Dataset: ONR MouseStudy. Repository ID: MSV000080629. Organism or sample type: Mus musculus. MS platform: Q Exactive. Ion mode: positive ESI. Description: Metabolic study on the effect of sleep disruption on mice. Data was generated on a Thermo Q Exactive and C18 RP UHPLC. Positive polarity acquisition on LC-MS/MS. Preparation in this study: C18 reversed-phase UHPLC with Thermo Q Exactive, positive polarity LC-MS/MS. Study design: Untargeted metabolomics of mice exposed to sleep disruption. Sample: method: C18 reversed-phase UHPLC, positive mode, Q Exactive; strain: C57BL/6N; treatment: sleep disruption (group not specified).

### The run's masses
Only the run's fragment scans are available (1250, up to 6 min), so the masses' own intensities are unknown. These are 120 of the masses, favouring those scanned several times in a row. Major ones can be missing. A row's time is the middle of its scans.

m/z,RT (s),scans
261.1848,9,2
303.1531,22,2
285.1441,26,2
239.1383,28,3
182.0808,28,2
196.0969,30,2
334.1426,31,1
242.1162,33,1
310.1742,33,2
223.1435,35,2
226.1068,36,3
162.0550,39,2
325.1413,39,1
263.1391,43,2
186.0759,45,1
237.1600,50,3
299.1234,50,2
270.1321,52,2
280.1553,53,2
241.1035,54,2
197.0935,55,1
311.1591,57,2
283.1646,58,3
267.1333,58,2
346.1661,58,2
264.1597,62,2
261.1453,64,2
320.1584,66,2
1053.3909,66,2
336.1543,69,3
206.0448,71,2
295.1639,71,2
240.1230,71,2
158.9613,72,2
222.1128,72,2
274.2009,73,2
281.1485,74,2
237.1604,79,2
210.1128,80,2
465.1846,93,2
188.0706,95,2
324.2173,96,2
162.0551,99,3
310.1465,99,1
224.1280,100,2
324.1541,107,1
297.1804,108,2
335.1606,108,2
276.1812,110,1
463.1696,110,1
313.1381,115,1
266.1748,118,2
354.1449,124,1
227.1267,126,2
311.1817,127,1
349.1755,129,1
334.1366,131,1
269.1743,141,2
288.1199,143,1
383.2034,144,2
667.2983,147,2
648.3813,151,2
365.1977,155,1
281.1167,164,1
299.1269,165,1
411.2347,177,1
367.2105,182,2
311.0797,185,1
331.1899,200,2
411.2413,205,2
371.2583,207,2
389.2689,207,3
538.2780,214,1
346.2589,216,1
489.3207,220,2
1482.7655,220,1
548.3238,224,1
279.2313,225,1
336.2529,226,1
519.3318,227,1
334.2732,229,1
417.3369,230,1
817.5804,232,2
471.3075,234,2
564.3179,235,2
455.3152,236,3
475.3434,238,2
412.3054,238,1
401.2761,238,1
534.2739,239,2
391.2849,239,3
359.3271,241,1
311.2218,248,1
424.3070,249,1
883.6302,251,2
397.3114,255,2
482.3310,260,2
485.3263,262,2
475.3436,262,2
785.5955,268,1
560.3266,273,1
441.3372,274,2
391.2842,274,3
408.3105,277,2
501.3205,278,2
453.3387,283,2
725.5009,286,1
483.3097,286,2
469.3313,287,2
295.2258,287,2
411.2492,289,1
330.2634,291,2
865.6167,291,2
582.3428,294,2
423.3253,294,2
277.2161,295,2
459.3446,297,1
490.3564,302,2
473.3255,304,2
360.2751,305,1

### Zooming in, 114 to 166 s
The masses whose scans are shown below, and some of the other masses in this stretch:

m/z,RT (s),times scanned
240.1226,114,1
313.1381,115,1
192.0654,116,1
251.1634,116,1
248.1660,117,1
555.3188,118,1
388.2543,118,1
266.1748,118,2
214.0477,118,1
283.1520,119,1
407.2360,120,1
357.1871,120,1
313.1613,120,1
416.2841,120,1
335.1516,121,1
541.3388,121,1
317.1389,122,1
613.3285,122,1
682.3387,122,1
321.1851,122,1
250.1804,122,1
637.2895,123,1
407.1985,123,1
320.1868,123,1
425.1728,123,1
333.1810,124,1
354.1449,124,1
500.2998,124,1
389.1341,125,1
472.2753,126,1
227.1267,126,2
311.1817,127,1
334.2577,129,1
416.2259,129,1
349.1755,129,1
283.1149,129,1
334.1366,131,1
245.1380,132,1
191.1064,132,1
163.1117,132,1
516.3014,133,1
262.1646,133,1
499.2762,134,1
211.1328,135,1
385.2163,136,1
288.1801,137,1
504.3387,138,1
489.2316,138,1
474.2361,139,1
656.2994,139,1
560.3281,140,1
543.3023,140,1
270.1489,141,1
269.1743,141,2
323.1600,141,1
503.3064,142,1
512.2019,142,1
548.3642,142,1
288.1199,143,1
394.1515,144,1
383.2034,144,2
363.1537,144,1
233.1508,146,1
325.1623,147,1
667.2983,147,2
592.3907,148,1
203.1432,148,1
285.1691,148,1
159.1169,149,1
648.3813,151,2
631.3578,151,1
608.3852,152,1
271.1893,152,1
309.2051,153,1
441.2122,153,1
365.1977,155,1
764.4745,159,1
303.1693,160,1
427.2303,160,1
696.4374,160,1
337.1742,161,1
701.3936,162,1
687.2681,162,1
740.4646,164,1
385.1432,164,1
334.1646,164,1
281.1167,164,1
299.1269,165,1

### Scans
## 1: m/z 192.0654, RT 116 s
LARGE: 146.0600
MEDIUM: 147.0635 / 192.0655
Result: Tentatively 5-hydroxyindole-3-acetic acid, O=C(O)Cc1c[nH]c2ccc(O)cc12 (C10H9NO3, [M+H]+). Estimated probability 0.52.
Peak formulas, by exact mass: 192.0655 = C10H10NO3+ (precursor) | 146.0600 = C9H8NO+ (loss of CH2O2)
Possible structures for C10H9NO3 [M+H]+ (probability): 5-hydroxyindole-3-acetic acid, O=C(O)Cc1c[nH]c2ccc(O)cc12: 0.52 | (2-oxo-2,3-dihydro-1H-indol-3-yl)acetic acid, O=C(O)CC1C(O)=Nc2ccccc21: 0.04 | something else: 0.44

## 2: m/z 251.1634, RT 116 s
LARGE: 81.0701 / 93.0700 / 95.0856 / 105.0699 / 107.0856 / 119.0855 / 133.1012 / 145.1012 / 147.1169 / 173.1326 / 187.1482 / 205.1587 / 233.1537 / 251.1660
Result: Precursor loses H2O to 233.1537, CH2O2 to 205.1587, CH2O2 + H2O to 187.1482. Small ions: 173.1326 C13H17+, 147.1169 C11H15+, 145.1012 C11H13+, 119.0855 C9H11+, 107.0856 C8H11+, 105.0699 C8H9+, 95.0856 C7H11+, 93.0700 C7H9+, 81.0701 C6H9+.

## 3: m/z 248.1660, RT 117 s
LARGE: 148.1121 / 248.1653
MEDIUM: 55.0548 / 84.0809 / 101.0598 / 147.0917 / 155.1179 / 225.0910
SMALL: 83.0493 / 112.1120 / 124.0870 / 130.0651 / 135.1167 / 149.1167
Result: Best ion formula, uncertain: C15H22NO2+. Estimated probability 0.69.
Peak formulas, by exact mass: 248.1653 = C15H22NO2+ (precursor) | 148.1121 = C10H14N+ | 135.1167 = C10H15+ | 130.0651 = C9H8N+ | 112.1120 = C7H14N+ | 101.0598 = C5H9O2+ | 84.0809 = C5H10N+ | 83.0493 = C5H7O+ | 55.0548 = C4H7+

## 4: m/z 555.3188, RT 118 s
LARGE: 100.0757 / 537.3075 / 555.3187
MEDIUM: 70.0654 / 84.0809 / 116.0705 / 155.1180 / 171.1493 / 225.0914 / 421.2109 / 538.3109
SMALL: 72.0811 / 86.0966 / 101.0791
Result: Ion C30H43N4O6+, likely [M+H]+ of C30H42N4O6; structure open. A better scan would help confirm this. Estimated probability 0.84.
Peak formulas, by exact mass: 555.3187 = C30H43N4O6+ (precursor) | 537.3075 = C30H41N4O5+ (loss of H2O) | 225.0914 = C15H13O2+ | 171.1493 = C9H19N2O+ | 155.1180 = C8H15N2O+ | 116.0705 = C5H10NO2+ | 100.0757 = C5H10NO+ | 84.0809 = C5H10N+ | 70.0654 = C4H8N+

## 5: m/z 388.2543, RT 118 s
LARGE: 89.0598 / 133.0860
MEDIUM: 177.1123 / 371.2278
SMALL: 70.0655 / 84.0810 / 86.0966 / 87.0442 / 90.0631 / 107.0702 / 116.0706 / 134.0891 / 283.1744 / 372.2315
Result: Likely Octaethylene glycol, OCCOCCOCCOCCOCCOCCOCCOCCO (C16H34O9, [M+NH4]+). Estimated probability 0.89.
Peak formulas, by exact mass: 371.2278 = C16H35O9+ (loss of NH3) | 177.1123 = C8H17O4+ from *CCOCCOCCOCCO | 89.0598 = C4H9O2+ from *CCOCCO | 87.0442 = C4H7O2+
Possible structures for C16H34O9 [M+NH4]+ (probability): Octaethylene glycol, OCCOCCOCCOCCOCCOCCOCCOCCO: 0.89 | something else: 0.11

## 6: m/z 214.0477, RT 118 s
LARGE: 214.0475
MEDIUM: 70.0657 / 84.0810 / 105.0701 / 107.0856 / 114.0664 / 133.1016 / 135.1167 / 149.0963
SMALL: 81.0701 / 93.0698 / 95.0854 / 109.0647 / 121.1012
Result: Elutes with scan 1, and the two masses fit one molecule, C10H9NO3, as [M+H]+ there and [M+Na]+ here. So this ion is probably C10H9NNaO3+.

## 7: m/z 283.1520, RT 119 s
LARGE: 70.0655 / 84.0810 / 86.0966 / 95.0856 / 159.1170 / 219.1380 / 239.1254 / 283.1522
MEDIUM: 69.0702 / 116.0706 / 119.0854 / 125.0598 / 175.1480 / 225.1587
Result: Small ions: 159.1170 C12H15+, 119.0854 C9H11+, 116.0706 C5H10NO2+, 95.0856 C7H11+, 86.0966 C5H12N+, 84.0810 C5H10N+, 70.0655 C4H8N+, 69.0702 C5H9+.

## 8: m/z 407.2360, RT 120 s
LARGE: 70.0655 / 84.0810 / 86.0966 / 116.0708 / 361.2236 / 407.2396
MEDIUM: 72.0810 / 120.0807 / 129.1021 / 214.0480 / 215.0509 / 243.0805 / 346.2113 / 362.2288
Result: Small ions: 120.0807 C8H10N+, 116.0708 C5H10NO2+, 86.0966 C5H12N+, 84.0810 C5H10N+, 72.0810 C4H10N+, 70.0655 C4H8N+.

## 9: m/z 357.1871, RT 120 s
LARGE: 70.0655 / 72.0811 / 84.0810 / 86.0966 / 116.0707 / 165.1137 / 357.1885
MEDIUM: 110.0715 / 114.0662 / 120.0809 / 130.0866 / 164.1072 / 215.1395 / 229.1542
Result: Small ions: 120.0809 C8H10N+, 116.0707 C5H10NO2+, 86.0966 C5H12N+, 84.0810 C5H10N+, 72.0811 C4H10N+, 70.0655 C4H8N+.

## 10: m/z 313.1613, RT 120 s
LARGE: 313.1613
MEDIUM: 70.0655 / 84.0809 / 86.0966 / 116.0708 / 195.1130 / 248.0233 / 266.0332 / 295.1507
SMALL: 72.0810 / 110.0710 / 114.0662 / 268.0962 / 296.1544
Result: Precursor loses H2O to 295.1507. Small ions: 116.0708 C5H10NO2+, 110.0710 C5H8N3+, 86.0966 C5H12N+, 84.0809 C5H10N+, 72.0810 C4H10N+, 70.0655 C4H8N+.

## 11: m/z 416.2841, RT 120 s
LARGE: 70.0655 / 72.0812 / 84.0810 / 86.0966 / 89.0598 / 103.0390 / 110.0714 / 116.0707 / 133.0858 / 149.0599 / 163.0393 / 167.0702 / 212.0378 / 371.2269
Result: Precursor loses C2H7N to 371.2269. Small ions: 116.0707 C5H10NO2+, 103.0390 C4H7O3+, 89.0598 C4H9O2+, 86.0966 C5H12N+, 84.0810 C5H10N+, 72.0812 C4H10N+, 70.0655 C4H8N+.

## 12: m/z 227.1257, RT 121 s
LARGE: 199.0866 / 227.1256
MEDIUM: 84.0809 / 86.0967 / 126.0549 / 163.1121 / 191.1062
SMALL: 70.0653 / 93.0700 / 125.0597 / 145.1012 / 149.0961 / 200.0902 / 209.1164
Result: Precursor loses H2O to 209.1164. Small ions: 86.0967 C5H12N+, 84.0809 C5H10N+, 70.0653 C4H8N+.

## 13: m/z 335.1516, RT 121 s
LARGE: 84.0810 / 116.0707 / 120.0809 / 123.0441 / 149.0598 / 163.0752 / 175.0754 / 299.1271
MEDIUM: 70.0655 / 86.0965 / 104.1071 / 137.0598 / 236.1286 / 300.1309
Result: Small ions: 120.0809 C8H10N+, 116.0707 C5H10NO2+, 104.1071 C5H14NO+, 86.0965 C5H12N+, 84.0810 C5H10N+, 70.0655 C4H8N+.

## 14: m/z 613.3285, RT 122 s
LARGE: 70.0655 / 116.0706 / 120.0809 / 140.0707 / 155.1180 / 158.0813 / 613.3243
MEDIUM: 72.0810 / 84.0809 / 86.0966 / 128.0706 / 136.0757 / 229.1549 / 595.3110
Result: Small ions: 120.0809 C8H10N+, 116.0706 C5H10NO2+, 86.0966 C5H12N+, 84.0809 C5H10N+, 72.0810 C4H10N+, 70.0655 C4H8N+.

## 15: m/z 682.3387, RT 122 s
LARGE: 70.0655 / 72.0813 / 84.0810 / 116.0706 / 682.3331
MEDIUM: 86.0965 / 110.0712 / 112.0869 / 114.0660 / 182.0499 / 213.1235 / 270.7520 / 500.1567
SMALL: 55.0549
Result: Small ions: 116.0706 C5H10NO2+, 86.0965 C5H12N+, 84.0810 C5H10N+, 72.0813 C4H10N+, 70.0655 C4H8N+.

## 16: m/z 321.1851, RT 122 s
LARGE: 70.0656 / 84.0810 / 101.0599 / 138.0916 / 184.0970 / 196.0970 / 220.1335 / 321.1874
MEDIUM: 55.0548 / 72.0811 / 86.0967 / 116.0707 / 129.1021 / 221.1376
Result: Small ions: 116.0707 C5H10NO2+, 86.0967 C5H12N+, 84.0810 C5H10N+, 72.0811 C4H10N+, 70.0656 C4H8N+, 55.0548 C4H7+.

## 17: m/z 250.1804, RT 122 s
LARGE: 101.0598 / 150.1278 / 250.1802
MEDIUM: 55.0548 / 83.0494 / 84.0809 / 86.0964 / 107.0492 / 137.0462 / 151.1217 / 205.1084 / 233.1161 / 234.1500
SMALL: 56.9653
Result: Best ion formula, uncertain: C15H24NO2+. Estimated probability 0.84.
Peak formulas, by exact mass: 250.1802 = C15H24NO2+ (precursor) | 234.1500 = C14H20NO2+ (loss of CH4) | 150.1278 = C10H16N+ | 137.0462 = C7H7NO2+• | 107.0492 = C7H7O+ | 101.0598 = C5H9O2+ | 86.0964 = C5H12N+ | 84.0809 = C5H10N+ | 83.0494 = C5H7O+ | 55.0548 = C4H7+

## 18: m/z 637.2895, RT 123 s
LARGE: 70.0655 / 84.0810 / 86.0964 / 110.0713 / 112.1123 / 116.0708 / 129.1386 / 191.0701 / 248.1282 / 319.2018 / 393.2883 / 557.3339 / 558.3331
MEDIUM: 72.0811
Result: Precursor loses SO3 to 557.3339. Small ions: 129.1386 C7H17N2+, 116.0708 C5H10NO2+, 112.1123 C7H14N+, 86.0964 C5H12N+, 84.0810 C5H10N+, 72.0811 C4H10N+, 70.0655 C4H8N+.

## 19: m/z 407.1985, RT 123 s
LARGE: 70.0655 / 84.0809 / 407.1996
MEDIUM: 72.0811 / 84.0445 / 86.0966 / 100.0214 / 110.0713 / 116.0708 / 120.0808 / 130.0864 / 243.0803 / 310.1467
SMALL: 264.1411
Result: Small ions: 120.0808 C8H10N+, 116.0708 C5H10NO2+, 86.0966 C5H12N+, 84.0809 C5H10N+, 84.0445 C4H6NO+, 72.0811 C4H10N+, 70.0655 C4H8N+.

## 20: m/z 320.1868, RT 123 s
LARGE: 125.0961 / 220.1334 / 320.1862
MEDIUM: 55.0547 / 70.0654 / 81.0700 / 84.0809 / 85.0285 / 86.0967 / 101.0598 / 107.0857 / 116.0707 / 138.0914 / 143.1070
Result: Best ion formula, uncertain: C18H26NO4+. Estimated probability 0.64.
Peak formulas, by exact mass: 320.1862 = C18H26NO4+ (precursor) | 220.1334 = C13H18NO2+ | 143.1070 = C8H15O2+ | 138.0914 = C8H12NO+ | 125.0961 = C8H13O+ | 116.0707 = C5H10NO2+ | 107.0857 = C8H11+ | 101.0598 = C5H9O2+ | 86.0967 = C5H12N+ | 85.0285 = C4H5O2+ | 84.0809 = C5H10N+ | 81.0700 = C6H9+ | 70.0654 = C4H8N+ | 55.0547 = C4H7+

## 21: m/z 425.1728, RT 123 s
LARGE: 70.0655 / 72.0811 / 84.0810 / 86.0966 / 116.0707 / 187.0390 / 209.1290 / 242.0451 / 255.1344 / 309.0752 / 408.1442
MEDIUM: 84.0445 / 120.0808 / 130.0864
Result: Ion C23H25N2O6+, likely [M+H]+ of C23H24N2O6; structure open. A better scan would help confirm this. Estimated probability 0.72.
Peak formulas, by exact mass: 408.1442 = C23H22NO6+ (loss of NH3) | 309.0752 = C18H13O5+ | 255.1344 = C12H19N2O4+ | 242.0451 = C13H8NO4+ | 209.1290 = C11H17N2O2+ | 187.0390 = C11H7O3+ | 130.0864 = C6H12NO2+ | 120.0808 = C8H10N+ | 116.0707 = C5H10NO2+ | 86.0966 = C5H12N+ | 84.0810 = C5H10N+ | 84.0445 = C4H6NO+ | 72.0811 = C4H10N+ | 70.0655 = C4H8N+

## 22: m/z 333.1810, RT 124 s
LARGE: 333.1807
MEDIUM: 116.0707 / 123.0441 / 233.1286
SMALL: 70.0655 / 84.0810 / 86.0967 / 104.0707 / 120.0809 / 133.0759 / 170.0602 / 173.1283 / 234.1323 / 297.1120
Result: Best ion formula, uncertain: C18H25N2O4+. Estimated probability 0.54.
Peak formulas, by exact mass: 333.1807 = C18H25N2O4+ (precursor) | 233.1286 = C13H17N2O2+ | 173.1283 = C8H17N2O2+ | 170.0602 = C11H8NO+ | 133.0759 = C8H9N2+ | 123.0441 = C7H7O2+ | 120.0809 = C8H10N+ | 116.0707 = C5H10NO2+ | 104.0707 = C4H10NO2+ | 86.0967 = C5H12N+ | 84.0810 = C5H10N+ | 70.0655 = C4H8N+

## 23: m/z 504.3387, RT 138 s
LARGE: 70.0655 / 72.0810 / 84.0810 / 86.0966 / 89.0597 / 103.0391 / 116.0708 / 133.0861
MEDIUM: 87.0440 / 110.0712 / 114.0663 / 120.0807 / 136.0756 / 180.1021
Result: Best ion formula, uncertain: C22H50NO11+. Estimated probability 0.88. Likely class: Organooxygen compounds. A better scan would help confirm this.
Peak formulas, by exact mass: 180.1021 = C10H14NO2+ | 103.0391 = C4H7O3+ | 89.0597 = C4H9O2+ | 87.0440 = C4H7O2+

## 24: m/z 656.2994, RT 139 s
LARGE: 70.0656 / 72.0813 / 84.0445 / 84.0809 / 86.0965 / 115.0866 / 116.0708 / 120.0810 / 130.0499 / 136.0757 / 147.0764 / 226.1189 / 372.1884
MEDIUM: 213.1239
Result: Small ions: 147.0764 C5H11N2O3+, 130.0499 C5H8NO3+, 120.0810 C8H10N+, 116.0708 C5H10NO2+, 115.0866 C5H11N2O+, 86.0965 C5H12N+, 84.0809 C5H10N+, 84.0445 C4H6NO+, 72.0813 C4H10N+, 70.0656 C4H8N+.

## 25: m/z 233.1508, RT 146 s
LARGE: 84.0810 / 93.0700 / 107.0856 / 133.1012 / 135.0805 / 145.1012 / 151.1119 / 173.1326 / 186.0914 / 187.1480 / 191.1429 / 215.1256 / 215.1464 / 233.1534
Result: Small ions: 107.0856 C8H11+, 93.0700 C7H9+, 84.0810 C5H10N+.

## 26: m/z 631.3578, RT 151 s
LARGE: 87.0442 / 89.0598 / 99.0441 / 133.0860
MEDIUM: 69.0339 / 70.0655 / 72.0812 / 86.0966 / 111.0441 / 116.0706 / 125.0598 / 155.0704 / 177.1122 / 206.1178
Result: Ion C28H55O15+, likely [M+H]+ of C28H54O15; structure open. Estimated probability 0.84.
Peak formulas, by exact mass: 177.1122 = C8H17O4+ | 155.0704 = C8H11O3+ | 125.0598 = C7H9O2+ | 111.0441 = C6H7O2+ | 99.0441 = C5H7O2+ | 89.0598 = C4H9O2+ | 87.0442 = C4H7O2+ | 69.0339 = C4H5O+
Possible structures for C28H54O15 [M+H]+ (probability): OCCOCCOCCOCCOCCOCCOC1COC2C(OCCOCCOCCOCCOCCO)COC12 (in silico): 0.17 | something else: 0.83

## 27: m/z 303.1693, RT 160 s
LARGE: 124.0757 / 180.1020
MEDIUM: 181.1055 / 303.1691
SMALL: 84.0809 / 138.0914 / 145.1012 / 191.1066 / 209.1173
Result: Best ion formula, uncertain: C17H23N2O3+. Estimated probability 0.53.
Peak formulas, by exact mass: 303.1691 = C17H23N2O3+ (precursor) | 191.1066 = C12H15O2+ | 180.1020 = C10H14NO2+ | 124.0757 = C7H10NO+ | 84.0809 = C5H10N+

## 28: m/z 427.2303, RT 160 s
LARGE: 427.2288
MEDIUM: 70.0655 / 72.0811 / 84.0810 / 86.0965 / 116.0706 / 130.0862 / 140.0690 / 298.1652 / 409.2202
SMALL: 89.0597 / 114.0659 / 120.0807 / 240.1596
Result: Precursor loses H2O to 409.2202. Small ions: 120.0807 C8H10N+, 116.0706 C5H10NO2+, 114.0659 C4H8N3O+, 89.0597 C4H9O2+, 86.0965 C5H12N+, 84.0810 C5H10N+, 72.0811 C4H10N+, 70.0655 C4H8N+. Candidate ion formulas, none certain: C18H31N6O6+ 0.35.

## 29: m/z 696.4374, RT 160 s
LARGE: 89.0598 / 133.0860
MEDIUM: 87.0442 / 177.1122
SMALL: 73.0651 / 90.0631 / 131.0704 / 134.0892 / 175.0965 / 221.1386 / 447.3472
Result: Likely HO-PEG15-OH, OCCOCCOCCOCCOCCOCCOCCOCCOCCOCCOCCOCCOCCOCCOCCO (C30H62O16, [M+NH4]+). Estimated probability 0.89.
Peak formulas, by exact mass: 177.1122 = C8H17O4+ from *CCOCCOCCOCCO | 131.0704 = C6H11O3+ | 89.0598 = C4H9O2+ from *CCOCCO | 87.0442 = C4H7O2+
Possible structures for C30H62O16 [M+NH4]+ (probability): HO-PEG15-OH, OCCOCCOCCOCCOCCOCCOCCOCCOCCOCCOCCOCCOCCOCCOCCO: 0.89 | something else: 0.11

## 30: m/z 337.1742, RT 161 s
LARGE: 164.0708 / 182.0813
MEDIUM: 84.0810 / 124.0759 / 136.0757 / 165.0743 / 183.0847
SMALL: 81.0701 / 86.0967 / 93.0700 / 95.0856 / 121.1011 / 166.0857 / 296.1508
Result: Ion C17H25N2O5+, likely [M+H]+ of C17H24N2O5; structure open. A better scan would help confirm this. Estimated probability 0.76.
Peak formulas, by exact mass: 182.0813 = C9H12NO3+ | 164.0708 = C9H10NO2+ | 136.0757 = C8H10NO+ | 124.0759 = C7H10NO+ | 95.0856 = C7H11+ | 84.0810 = C5H10N+

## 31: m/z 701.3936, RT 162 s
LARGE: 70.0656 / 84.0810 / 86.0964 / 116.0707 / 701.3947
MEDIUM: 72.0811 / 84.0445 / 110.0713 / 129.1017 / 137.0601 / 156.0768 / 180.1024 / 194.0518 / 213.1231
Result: Elutes with scan 29, and together they fit one molecule, C30H62O16, as [M+NH4]+ there and [M+Na]+ here. From this scan alone: Small ions: 116.0707 C5H10NO2+, 86.0964 C5H12N+, 84.0810 C5H10N+, 84.0445 C4H6NO+, 72.0811 C4H10N+, 70.0656 C4H8N+.

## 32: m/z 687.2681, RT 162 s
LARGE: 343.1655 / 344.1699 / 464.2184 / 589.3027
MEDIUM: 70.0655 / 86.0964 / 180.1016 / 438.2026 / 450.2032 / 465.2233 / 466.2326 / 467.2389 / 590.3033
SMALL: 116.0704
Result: Small ions: 86.0964 C5H12N+, 70.0655 C4H8N+.

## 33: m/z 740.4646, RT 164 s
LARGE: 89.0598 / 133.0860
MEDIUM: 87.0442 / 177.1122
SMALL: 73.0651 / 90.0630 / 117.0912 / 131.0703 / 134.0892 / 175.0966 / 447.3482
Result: Likely HO-PEG16-OH, OCCOCCOCCOCCOCCOCCOCCOCCOCCOCCOCCOCCOCCOCCOCCOCCO (C32H66O17, [M+NH4]+). Estimated probability 0.84.
Peak formulas, by exact mass: 177.1122 = C8H17O4+ from *CCOCCOCCOCCO | 131.0703 = C6H11O3+ | 89.0598 = C4H9O2+ from *CCOCCO | 87.0442 = C4H7O2+
Possible structures for C32H66O17 [M+NH4]+ (probability): HO-PEG16-OH, OCCOCCOCCOCCOCCOCCOCCOCCOCCOCCOCCOCCOCCOCCOCCOCCO: 0.84 | something else: 0.16

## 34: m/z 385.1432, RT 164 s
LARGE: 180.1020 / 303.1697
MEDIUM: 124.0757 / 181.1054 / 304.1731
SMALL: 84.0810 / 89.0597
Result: Candidate ion formulas, none certain: C17H25N2O6S+ 0.32.

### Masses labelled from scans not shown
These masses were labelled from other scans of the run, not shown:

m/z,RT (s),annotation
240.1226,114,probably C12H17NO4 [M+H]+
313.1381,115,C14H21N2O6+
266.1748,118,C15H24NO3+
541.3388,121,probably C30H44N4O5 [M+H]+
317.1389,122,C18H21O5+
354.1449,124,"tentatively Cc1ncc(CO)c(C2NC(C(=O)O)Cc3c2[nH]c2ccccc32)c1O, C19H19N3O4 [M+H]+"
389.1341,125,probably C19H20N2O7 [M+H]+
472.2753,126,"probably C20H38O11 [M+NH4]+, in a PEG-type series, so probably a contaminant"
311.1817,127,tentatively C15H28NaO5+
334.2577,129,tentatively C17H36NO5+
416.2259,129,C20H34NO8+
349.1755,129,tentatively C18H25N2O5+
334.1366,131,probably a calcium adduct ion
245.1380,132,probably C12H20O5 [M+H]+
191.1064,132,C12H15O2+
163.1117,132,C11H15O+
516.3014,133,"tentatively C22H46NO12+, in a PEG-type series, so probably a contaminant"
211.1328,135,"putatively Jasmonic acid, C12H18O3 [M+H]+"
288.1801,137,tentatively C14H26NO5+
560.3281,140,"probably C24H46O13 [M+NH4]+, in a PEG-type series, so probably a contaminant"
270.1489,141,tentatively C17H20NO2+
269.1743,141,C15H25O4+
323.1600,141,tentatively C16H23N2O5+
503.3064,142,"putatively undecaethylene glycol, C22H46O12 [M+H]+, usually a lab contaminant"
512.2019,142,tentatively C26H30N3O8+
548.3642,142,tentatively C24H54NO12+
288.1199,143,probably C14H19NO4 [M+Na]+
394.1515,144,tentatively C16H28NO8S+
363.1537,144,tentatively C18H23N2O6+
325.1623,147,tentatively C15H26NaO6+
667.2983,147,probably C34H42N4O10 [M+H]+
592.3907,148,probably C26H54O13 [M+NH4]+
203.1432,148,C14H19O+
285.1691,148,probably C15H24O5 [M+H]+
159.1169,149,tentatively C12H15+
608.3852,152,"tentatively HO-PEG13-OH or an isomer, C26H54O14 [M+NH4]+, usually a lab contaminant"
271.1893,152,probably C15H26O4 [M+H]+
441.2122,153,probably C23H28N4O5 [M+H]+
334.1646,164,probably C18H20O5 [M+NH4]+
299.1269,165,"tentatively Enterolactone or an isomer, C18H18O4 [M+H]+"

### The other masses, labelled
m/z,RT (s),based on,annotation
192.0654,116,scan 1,"tentatively 5-hydroxyindole-3-acetic acid, C10H9NO3 [M+H]+"
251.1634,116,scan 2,unknown
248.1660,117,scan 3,tentatively C15H22NO2+
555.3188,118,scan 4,probably C30H42N4O6 [M+H]+
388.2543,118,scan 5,"likely Octaethylene glycol, C16H34O9 [M+NH4]+, usually a lab contaminant"
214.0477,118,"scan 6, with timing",probably [M+Na]+ of the molecule that gives 192.0654 (tentatively 5-hydroxyindole-3-acetic acid)
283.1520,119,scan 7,unknown
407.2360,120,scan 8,unknown
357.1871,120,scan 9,unknown
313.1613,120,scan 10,unknown
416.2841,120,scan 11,unknown
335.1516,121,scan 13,unknown
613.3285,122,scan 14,unknown
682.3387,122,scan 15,unknown
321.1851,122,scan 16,unknown
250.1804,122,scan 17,tentatively C15H24NO2+
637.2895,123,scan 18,unknown
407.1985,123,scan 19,unknown
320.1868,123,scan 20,tentatively C18H26NO4+
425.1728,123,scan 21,probably C23H24N2O6 [M+H]+
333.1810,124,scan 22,tentatively C18H25N2O4+
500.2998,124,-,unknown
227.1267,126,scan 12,unknown
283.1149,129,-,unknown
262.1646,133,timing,probably [M+NH4]+ of the molecule that gives 245.1380 (C12H20O5)
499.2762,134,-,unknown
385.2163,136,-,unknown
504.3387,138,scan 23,tentatively C22H50NO11+
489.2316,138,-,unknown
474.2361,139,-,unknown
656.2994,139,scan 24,unknown
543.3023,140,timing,"probably [M+H]+ of the molecule that gives 560.3281 (C24H46O13), in a PEG-type series, so probably a contaminant"
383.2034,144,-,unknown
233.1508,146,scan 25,unknown
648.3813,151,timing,probably [M+NH4]+ of the molecule that gives 631.3578 (C28H54O15)
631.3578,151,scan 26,probably C28H54O15 [M+H]+
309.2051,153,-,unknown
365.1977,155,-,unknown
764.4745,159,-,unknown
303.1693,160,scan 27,tentatively C17H23N2O3+
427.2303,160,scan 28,unknown
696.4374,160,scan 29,"likely HO-PEG15-OH, C30H62O16 [M+NH4]+, usually a lab contaminant"
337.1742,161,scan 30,probably C17H24N2O5 [M+H]+
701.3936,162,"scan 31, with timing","probably [M+Na]+ of the molecule that gives 696.4374 (likely HO-PEG15-OH), usually a lab contaminant"
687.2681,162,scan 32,unknown
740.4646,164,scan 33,"likely HO-PEG16-OH, C32H66O17 [M+NH4]+, usually a lab contaminant"
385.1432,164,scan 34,unknown
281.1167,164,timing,probably [M+H-H2O]+ of the molecule that gives 299.1269 (tentatively Enterolactone or an isomer)

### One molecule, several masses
- At 116 s, 2 masses probably come from one molecule, tentatively 5-hydroxyindole-3-acetic acid (C10H9NO3): 192.0654 [M+H]+ and 214.0477 [M+Na]+.
- At 132 s, 2 masses probably come from one molecule, C12H20O5: 245.1380 [M+H]+ and 262.1646 [M+NH4]+.
- At 140 s, 2 masses probably come from one molecule, C24H46O13, in a PEG-type series, so probably a contaminant: 560.3281 [M+NH4]+ and 543.3023 [M+H]+.
- At 151 s, 2 masses probably come from one molecule, C28H54O15: 631.3578 [M+H]+ and 648.3813 [M+NH4]+.
- At 160 s, 2 masses probably come from one molecule, likely HO-PEG15-OH (C30H62O16), usually a lab contaminant: 696.4374 [M+NH4]+ and 701.3936 [M+Na]+.
- At 165 s, 2 masses probably come from one molecule, tentatively Enterolactone or an isomer (C18H18O4): 299.1269 [M+H]+ and 281.1167 [M+H-H2O]+.